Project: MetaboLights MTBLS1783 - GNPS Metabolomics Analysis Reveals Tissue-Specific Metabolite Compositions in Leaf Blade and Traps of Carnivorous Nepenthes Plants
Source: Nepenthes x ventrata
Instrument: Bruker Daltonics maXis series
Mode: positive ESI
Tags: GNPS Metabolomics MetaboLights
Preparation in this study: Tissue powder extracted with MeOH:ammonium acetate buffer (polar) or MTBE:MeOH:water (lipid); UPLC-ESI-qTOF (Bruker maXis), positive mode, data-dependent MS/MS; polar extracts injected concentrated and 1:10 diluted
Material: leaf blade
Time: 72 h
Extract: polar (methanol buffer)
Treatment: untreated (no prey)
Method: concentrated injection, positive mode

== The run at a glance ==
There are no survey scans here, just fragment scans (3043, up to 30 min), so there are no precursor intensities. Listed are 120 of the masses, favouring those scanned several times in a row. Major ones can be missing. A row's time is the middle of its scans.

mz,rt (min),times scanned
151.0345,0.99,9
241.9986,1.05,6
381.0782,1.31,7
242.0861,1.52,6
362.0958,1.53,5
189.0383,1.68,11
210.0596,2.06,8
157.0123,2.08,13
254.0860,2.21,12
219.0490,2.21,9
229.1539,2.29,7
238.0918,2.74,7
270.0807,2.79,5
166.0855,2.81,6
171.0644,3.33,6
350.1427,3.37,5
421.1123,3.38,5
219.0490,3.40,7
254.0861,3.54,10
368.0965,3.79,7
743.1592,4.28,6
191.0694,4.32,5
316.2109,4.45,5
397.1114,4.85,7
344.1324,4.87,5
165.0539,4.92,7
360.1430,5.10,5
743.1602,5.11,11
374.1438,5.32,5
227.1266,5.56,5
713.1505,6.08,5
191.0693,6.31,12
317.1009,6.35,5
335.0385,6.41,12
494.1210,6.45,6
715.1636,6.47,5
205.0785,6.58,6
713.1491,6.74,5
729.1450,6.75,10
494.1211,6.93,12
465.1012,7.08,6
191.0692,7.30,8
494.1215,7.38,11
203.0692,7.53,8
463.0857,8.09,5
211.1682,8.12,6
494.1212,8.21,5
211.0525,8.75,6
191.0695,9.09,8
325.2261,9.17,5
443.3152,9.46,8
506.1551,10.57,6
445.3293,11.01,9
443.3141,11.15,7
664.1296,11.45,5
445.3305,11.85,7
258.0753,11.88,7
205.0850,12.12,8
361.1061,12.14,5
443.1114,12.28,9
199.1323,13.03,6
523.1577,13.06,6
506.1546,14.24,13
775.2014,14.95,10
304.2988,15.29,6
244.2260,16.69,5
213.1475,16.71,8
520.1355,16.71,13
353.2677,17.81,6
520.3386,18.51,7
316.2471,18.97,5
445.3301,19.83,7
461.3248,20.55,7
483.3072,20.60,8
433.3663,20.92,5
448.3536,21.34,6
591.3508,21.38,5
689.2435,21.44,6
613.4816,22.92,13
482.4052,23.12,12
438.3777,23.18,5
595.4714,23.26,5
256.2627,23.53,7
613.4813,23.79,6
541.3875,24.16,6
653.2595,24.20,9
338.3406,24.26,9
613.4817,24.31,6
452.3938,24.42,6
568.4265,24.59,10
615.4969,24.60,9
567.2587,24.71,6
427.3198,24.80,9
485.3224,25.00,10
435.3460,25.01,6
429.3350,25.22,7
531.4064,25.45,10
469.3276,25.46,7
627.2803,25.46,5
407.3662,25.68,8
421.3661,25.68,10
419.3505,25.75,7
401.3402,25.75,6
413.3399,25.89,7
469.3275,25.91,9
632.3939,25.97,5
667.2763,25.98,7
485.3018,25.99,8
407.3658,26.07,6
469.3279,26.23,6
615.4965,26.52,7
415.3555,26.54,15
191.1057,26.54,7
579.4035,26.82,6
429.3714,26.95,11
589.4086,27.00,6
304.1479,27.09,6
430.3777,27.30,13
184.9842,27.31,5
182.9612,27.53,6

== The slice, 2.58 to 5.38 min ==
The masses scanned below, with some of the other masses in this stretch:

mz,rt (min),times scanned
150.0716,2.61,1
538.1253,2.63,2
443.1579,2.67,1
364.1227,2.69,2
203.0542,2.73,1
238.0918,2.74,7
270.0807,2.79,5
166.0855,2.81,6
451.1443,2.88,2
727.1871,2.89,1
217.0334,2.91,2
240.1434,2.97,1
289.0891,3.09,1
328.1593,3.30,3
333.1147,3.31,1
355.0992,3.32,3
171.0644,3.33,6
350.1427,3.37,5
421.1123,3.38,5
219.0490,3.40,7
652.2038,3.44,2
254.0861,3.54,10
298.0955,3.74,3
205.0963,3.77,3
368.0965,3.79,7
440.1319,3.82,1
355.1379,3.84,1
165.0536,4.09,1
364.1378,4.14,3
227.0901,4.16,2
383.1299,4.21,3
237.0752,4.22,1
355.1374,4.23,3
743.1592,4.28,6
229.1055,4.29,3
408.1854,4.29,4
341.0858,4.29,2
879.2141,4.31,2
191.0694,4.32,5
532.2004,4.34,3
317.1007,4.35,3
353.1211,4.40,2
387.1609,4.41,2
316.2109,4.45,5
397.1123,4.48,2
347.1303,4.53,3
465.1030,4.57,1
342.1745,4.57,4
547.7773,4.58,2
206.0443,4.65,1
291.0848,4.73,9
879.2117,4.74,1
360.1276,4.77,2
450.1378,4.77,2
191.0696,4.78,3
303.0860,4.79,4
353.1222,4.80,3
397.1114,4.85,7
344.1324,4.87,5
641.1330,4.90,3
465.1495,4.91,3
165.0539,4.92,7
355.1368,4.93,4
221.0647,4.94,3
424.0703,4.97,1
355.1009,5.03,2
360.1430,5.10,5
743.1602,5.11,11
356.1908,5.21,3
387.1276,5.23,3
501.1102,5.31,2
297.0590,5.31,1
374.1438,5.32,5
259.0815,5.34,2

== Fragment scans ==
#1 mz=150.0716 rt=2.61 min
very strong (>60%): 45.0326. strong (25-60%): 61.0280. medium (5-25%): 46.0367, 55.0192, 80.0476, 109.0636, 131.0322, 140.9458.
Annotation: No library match. No confident formula.

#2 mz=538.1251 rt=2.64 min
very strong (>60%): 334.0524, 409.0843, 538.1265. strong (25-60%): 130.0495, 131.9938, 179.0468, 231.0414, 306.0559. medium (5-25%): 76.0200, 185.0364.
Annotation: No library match. No confident formula. Mass differences fit C5H7NO3 to 409.0843. Low-mass fragments fit 130.0495 C5H8NO3+.

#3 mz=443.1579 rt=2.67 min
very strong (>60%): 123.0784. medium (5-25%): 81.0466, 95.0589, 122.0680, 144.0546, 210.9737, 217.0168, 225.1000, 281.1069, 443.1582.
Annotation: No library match. No confident formula. Mass differences fit C6H10O5 to 281.1069. Low-mass fragments fit 144.0546 C8H6N3+.

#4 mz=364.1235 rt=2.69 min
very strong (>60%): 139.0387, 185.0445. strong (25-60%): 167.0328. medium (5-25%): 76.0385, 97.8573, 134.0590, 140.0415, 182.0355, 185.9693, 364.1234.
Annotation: Likely formula C14H18O10 ([M+NH4]+, ion C14H22NO10+). A better scan would help confirm this.

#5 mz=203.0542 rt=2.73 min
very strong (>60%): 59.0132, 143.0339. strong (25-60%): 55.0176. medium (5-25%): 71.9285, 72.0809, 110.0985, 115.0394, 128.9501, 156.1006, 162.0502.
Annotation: Peaks explained: 143.0339 C6H7O4+, 115.0394 C5H7O3+, 59.0132 C2H3O2+, 55.0176 C3H3O+. The ion is C8H11O6+.

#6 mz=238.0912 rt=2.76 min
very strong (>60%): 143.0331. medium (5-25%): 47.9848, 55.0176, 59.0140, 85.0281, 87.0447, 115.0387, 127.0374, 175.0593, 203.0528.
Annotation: Likely formula C8H12O7 ([M+NH4]+, ion C8H16NO7+). A better scan would help confirm this.
Candidates for C8H12O7 [M+NH4]+, with the chance of each: 6% dimethyl (2R)-2-(formyloxymethyl)-2-hydroxybutanedioate, COC(=O)CC(O)(COC=O)C(=O)OC | 5% dimethyl citrate, COC(=O)CC(O)(CC(=O)O)C(=O)OC | 89% something else

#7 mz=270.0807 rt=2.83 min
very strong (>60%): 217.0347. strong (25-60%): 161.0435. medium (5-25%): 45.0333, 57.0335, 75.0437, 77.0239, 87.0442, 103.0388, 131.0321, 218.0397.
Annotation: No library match. No confident formula. Low-mass fragments fit 103.0388 C4H7O3+, 87.0442 C4H7O2+, 75.0437 C3H7O2+, 57.0335 C3H5O+, 45.0333 C2H5O+.

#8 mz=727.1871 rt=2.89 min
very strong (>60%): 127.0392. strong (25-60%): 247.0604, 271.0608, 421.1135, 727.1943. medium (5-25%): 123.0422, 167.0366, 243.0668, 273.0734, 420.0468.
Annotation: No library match. No confident formula. Low-mass fragments fit 127.0392 C6H7O3+.

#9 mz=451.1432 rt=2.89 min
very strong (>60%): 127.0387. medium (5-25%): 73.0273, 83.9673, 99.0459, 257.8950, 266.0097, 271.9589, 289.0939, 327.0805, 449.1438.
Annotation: Fragments: 127.0387 C6H7O3+, 73.0273 C3H5O2+. Likely formula C18H26O13 ([M+H]+, ion C18H27O13+).
Candidates for C18H26O13 [M+H]+, with the chance of each: 44% Cc1occc(=O)c1OC1OC(CO)C(OC2OC(CO)C(O)C(O)C2O)C(O)C1O | 6% Cc1occc(=O)c1OC1OC(CO)C(O)C(OCC2OC(O)C(O)C(O)C2O)C1O | 4% Cc1occc(=O)c1OC1OC(COCC2OC(O)C(O)C(O)C2O)C(O)C(O)C1O | 46% something else

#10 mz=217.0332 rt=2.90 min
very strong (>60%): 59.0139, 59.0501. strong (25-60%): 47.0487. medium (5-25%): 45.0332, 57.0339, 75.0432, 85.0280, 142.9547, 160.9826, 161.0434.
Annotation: Ion formula probably C8H9O7+. This ion alone may not settle the call.

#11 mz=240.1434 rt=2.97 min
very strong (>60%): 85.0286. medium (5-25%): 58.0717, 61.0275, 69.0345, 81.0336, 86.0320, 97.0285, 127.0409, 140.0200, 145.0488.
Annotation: Assigned product ions: 145.0488 C6H9O4+, 85.0286 C4H5O2+. Ion formula probably C9H22NO6+.
Candidates for C9H18O6 [M+NH4]+, with the chance of each: 36% 2-(hydroxymethyl)-6-propan-2-yloxyoxane-3,4,5-triol, CC(C)OC1OC(CO)C(O)C(O)C1O | 12% 2-(hydroxymethyl)-6-propoxyoxane-3,4,5-triol, CCCOC1OC(CO)C(O)C(O)C1O | 4% 6-(hydroxymethyl)-3-propoxyoxane-2,4,5-triol, CCCOC1C(O)OC(CO)C(O)C1O | 48% something else

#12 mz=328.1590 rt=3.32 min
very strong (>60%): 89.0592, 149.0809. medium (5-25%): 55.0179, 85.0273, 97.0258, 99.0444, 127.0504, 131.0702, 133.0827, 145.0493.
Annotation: Fragment formulas: 149.0809 C6H13O4+, 145.0493 C6H9O4+, 89.0592 C4H9O2+. Likely formula C12H22O9 ([M+NH4]+, ion C12H26NO9+).

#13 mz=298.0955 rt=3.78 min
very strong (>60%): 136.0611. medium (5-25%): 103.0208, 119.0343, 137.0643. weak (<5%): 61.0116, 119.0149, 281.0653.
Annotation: Assigned ions: 136.0611 C5H6N5+, 119.0343 C5H3N4+. Likely formula C11H15N5O3S ([M+H]+, ion C11H16N5O3S+).

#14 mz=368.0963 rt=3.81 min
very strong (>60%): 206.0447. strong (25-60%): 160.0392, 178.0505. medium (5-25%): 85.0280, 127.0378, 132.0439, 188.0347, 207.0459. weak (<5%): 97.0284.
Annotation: Assigned product ions: 206.0447 C10H8NO4+, 160.0392 C9H6NO2+, 132.0439 C8H6NO+, 127.0378 C6H7O3+, 97.0284 C5H5O2+, 85.0280 C4H5O2+. Likely formula C16H17NO9 ([M+H]+, ion C16H18NO9+).
Candidates for C16H17NO9 [M+H]+, with the chance of each: 16% Xanthurenate-8-O-glucoside, O=C(O)c1cc(O)c2cccc(OC3OC(CO)C(O)C(O)C3O)c2n1 | 84% something else

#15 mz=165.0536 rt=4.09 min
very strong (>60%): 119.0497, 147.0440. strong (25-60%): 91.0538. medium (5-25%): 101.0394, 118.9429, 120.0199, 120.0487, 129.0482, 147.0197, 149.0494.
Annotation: The ion is C9H9O3+. A better scan would help confirm this.

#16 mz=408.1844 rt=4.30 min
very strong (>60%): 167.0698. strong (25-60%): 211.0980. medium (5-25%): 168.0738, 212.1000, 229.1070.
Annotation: The ion is C17H30NO10+.

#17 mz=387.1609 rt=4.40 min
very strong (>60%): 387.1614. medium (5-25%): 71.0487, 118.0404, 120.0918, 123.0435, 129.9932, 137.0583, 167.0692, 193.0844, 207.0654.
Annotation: Likely formula C16H28O9 ([M+Na]+, ion C16H28NaO9+). This ion alone may not settle the call.

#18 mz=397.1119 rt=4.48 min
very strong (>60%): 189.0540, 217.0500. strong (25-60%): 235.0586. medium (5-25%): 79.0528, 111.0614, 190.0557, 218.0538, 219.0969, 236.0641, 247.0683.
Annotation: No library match. No confident formula. Mass differences fit C6H10O5 to 235.0586, C6H12O6 to 217.0500.

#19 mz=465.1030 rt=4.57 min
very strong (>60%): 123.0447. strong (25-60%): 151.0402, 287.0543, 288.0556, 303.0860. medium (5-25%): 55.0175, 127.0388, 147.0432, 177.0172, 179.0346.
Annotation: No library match. No confident formula. Low-mass fragments fit 127.0388 C6H7O3+, 55.0175 C3H3O+.

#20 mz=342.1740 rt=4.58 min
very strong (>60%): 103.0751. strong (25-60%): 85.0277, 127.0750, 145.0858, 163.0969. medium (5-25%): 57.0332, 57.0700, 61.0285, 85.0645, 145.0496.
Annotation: Fragments: 103.0751 C5H11O2+, 85.0277 C4H5O2+. Likely formula C13H24O9 ([M+NH4]+, ion C13H28NO9+). Class: Fatty Acyls.

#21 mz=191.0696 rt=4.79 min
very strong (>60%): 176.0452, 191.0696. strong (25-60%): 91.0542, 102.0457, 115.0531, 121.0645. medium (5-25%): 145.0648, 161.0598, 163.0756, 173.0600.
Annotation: Assigned product ions: 163.0756 C10H11O2+, 161.0598 C10H9O2+, 145.0648 C10H9O+, 121.0645 C8H9O+, 115.0531 C9H7+, 91.0542 C7H7+. Likely formula C11H10O3 ([M+H]+, ion C11H11O3+).

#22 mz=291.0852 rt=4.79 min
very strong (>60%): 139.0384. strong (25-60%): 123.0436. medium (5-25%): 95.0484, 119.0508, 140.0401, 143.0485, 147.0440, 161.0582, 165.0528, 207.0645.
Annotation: Fragments: 139.0384 C7H7O3+, 123.0436 C7H7O2+. Formula C15H14O6, ion [M+H]+. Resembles epicatechin (Oc1cc(O)c2c(c1)OC(c1ccc(O)c(O)c1)C(O)C2) but not peak for peak; possibly an isomer. Could also be 3`,4,4`,5,7-Pentahydroxyflavan (Oc1cc(O)c2c(c1)OC(c1ccc(O)c(O)c1)CC2O).

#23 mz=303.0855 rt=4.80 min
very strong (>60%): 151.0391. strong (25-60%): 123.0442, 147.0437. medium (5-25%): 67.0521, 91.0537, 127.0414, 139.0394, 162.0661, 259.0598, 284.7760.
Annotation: The ion is C16H15O6+.
Candidates for C16H14O6 [M+H]+, with the chance of each: 4% Mopanan-4alpha-ol, Oc1ccc2c(c1)OC1c3ccc(O)c(O)c3COC1C2O | 4% Peltogynan-4-alpha-ol, Oc1ccc2c(c1)OC1c3cc(O)c(O)cc3COC1C2O | 3% spasuberol B, Oc1ccc2c(c1)OCC(c1cc3c(cc1O)OCO3)C2O | 89% something else

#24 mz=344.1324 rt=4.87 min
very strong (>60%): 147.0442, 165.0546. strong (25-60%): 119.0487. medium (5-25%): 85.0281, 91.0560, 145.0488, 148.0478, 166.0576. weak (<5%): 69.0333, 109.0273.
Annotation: Peaks explained: 165.0546 C9H9O3+, 147.0442 C9H7O2+, 145.0488 C6H9O4+, 119.0487 C8H7O+, 109.0273 C6H5O2+, 85.0281 C4H5O2+. Likely formula C15H18O8 ([M+NH4]+, ion C15H22NO8+). Class: Organooxygen compounds.

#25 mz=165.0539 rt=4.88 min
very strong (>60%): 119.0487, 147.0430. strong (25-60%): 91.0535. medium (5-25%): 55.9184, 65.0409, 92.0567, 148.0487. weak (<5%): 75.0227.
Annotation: Assigned ions: 147.0430 C9H7O2+, 119.0487 C8H7O+. The ion is C9H9O3+. Class: Cinnamic acids and derivatives.

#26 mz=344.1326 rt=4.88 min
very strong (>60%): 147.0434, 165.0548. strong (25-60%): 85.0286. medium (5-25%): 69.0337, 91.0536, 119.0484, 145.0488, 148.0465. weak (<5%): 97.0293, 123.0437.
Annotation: Fragment formulas: 165.0548 C9H9O3+, 147.0434 C9H7O2+, 85.0286 C4H5O2+. Likely formula C15H18O8 ([M+NH4]+, ion C15H22NO8+). Class: Organooxygen compounds.

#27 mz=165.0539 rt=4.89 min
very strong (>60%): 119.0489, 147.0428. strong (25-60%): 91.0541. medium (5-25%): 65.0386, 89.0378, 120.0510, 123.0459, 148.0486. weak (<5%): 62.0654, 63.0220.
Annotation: Fragment formulas: 147.0428 C9H7O2+, 119.0489 C8H7O+, 91.0541 C7H7+, 89.0378 C7H5+, 65.0386 C5H5+, 63.0220 C5H3+. The ion is C9H9O3+. Class: Cinnamic acids and derivatives.

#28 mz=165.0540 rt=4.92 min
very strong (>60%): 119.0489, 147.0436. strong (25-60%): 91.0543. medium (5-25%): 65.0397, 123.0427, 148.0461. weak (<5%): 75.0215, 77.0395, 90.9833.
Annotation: Assigned ions: 147.0436 C9H7O2+, 123.0427 C7H7O2+, 119.0489 C8H7O+, 91.0543 C7H7+. The ion is C9H9O3+. Class: Cinnamic acids and derivatives.

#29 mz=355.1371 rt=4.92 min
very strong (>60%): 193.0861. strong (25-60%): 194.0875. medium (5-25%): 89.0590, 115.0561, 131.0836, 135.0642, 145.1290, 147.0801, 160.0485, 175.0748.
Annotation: Fragment formulas: 193.0861 C11H13O3+, 175.0748 C11H11O2+. The ion is C17H23O8+.

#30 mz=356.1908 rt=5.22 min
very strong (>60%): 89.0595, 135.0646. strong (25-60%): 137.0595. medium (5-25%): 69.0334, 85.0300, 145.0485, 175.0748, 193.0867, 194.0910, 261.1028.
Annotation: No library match. Formula candidates: C14H30NO9+ 0.26. Low-mass fragments fit 137.0595 C8H9O2+, 89.0595 C4H9O2+, 69.0334 C4H5O+. Commonly read as 89.0595 (polyethylene glycol unit), though other structures fit.

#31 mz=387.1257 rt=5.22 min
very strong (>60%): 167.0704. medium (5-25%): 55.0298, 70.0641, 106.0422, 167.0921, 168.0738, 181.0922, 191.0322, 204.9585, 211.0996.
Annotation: Ion formula probably C17H23O10+. A better scan would help confirm this.

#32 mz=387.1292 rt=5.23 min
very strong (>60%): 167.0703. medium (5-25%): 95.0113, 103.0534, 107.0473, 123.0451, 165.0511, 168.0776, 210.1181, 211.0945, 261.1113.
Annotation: Ion formula probably C17H23O10+. A better scan would help confirm this.

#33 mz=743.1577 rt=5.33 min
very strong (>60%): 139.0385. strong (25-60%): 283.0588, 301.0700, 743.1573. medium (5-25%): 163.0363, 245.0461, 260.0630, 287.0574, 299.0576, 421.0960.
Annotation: Ion formula probably C35H35O16S+. A better scan would help confirm this.

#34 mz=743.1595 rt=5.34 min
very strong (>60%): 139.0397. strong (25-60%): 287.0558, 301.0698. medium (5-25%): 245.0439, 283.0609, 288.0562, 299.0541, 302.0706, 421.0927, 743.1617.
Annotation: Ion formula probably C35H35O16S+. A better scan would help confirm this.

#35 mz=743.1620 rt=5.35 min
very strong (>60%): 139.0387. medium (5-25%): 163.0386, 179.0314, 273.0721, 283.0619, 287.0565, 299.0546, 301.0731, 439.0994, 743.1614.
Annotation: Ion formula probably C35H35O16S+. A better scan would help confirm this.

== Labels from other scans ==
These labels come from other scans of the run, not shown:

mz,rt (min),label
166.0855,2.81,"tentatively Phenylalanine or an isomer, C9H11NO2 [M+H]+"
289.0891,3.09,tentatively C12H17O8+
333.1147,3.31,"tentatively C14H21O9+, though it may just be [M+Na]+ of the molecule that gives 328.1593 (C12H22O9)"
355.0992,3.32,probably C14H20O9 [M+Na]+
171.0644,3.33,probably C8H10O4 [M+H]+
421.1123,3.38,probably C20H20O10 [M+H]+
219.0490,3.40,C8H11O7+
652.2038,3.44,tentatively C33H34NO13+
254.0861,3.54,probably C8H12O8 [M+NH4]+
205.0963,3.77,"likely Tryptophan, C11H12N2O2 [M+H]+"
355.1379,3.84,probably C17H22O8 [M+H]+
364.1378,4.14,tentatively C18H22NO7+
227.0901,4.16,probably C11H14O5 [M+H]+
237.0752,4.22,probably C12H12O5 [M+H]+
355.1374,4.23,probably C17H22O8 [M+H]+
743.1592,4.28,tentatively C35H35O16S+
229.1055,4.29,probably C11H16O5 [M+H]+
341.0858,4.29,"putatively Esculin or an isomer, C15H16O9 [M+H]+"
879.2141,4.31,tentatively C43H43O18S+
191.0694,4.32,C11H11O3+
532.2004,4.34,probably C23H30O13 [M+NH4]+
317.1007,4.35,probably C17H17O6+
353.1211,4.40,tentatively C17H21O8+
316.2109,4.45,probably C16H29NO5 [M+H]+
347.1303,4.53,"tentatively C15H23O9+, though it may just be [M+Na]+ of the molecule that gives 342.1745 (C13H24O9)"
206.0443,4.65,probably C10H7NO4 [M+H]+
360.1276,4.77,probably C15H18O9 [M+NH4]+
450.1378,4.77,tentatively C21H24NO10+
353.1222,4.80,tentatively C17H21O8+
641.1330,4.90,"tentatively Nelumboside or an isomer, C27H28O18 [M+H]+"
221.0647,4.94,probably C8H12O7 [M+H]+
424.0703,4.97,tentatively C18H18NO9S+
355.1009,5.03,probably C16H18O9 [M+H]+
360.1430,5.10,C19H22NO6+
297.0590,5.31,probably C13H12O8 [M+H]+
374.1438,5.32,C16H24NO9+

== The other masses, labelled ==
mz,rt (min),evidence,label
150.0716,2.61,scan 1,unlabelled
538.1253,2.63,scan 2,unlabelled
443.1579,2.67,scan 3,unlabelled
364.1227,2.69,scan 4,probably C14H18O10 [M+NH4]+
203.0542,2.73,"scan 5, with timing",probably [M+H-H2O]+ of the molecule that gives 238.0918 (C8H12O7)
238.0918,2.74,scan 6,probably C8H12O7 [M+NH4]+
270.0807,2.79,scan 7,unlabelled
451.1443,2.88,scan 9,probably C18H26O13 [M+H]+
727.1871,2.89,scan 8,unlabelled
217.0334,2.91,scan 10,tentatively C8H9O7+
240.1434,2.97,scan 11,tentatively C9H22NO6+
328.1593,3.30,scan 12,probably C12H22O9 [M+NH4]+
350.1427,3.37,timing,probably [M+NH4]+ of the molecule that gives 355.0992 (C14H20O9)
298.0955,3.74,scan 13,probably C11H15N5O3S [M+H]+
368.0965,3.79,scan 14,probably C16H17NO9 [M+H]+
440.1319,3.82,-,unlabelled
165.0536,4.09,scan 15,probably C9H9O3+
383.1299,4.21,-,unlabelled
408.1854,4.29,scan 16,C17H30NO10+
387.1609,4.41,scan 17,probably C16H28O9 [M+Na]+
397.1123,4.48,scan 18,unlabelled
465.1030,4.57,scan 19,unlabelled
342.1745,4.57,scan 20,probably C13H24O9 [M+NH4]+
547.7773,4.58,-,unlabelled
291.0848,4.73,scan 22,"tentatively epicatechin or an isomer, C15H14O6 [M+H]+"
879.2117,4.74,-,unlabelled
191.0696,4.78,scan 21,probably C11H10O3 [M+H]+
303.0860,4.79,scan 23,C16H15O6+
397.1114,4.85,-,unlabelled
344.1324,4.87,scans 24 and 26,probably C15H18O8 [M+NH4]+
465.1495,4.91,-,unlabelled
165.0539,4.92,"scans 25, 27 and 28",C9H9O3+
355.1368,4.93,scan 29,C17H23O8+
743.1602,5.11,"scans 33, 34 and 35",tentatively C35H35O16S+
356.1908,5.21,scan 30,unlabelled
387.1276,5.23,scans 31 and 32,tentatively C17H23O10+
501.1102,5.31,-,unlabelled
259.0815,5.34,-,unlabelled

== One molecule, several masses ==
- At 2.74 min, 2 masses probably come from one molecule, C8H12O7: 238.0918 [M+NH4]+ and 203.0542 [M+H-H2O]+.
- At 3.32 min, 2 masses probably come from one molecule, C14H20O9: 355.0992 [M+Na]+ and 350.1427 [M+NH4]+.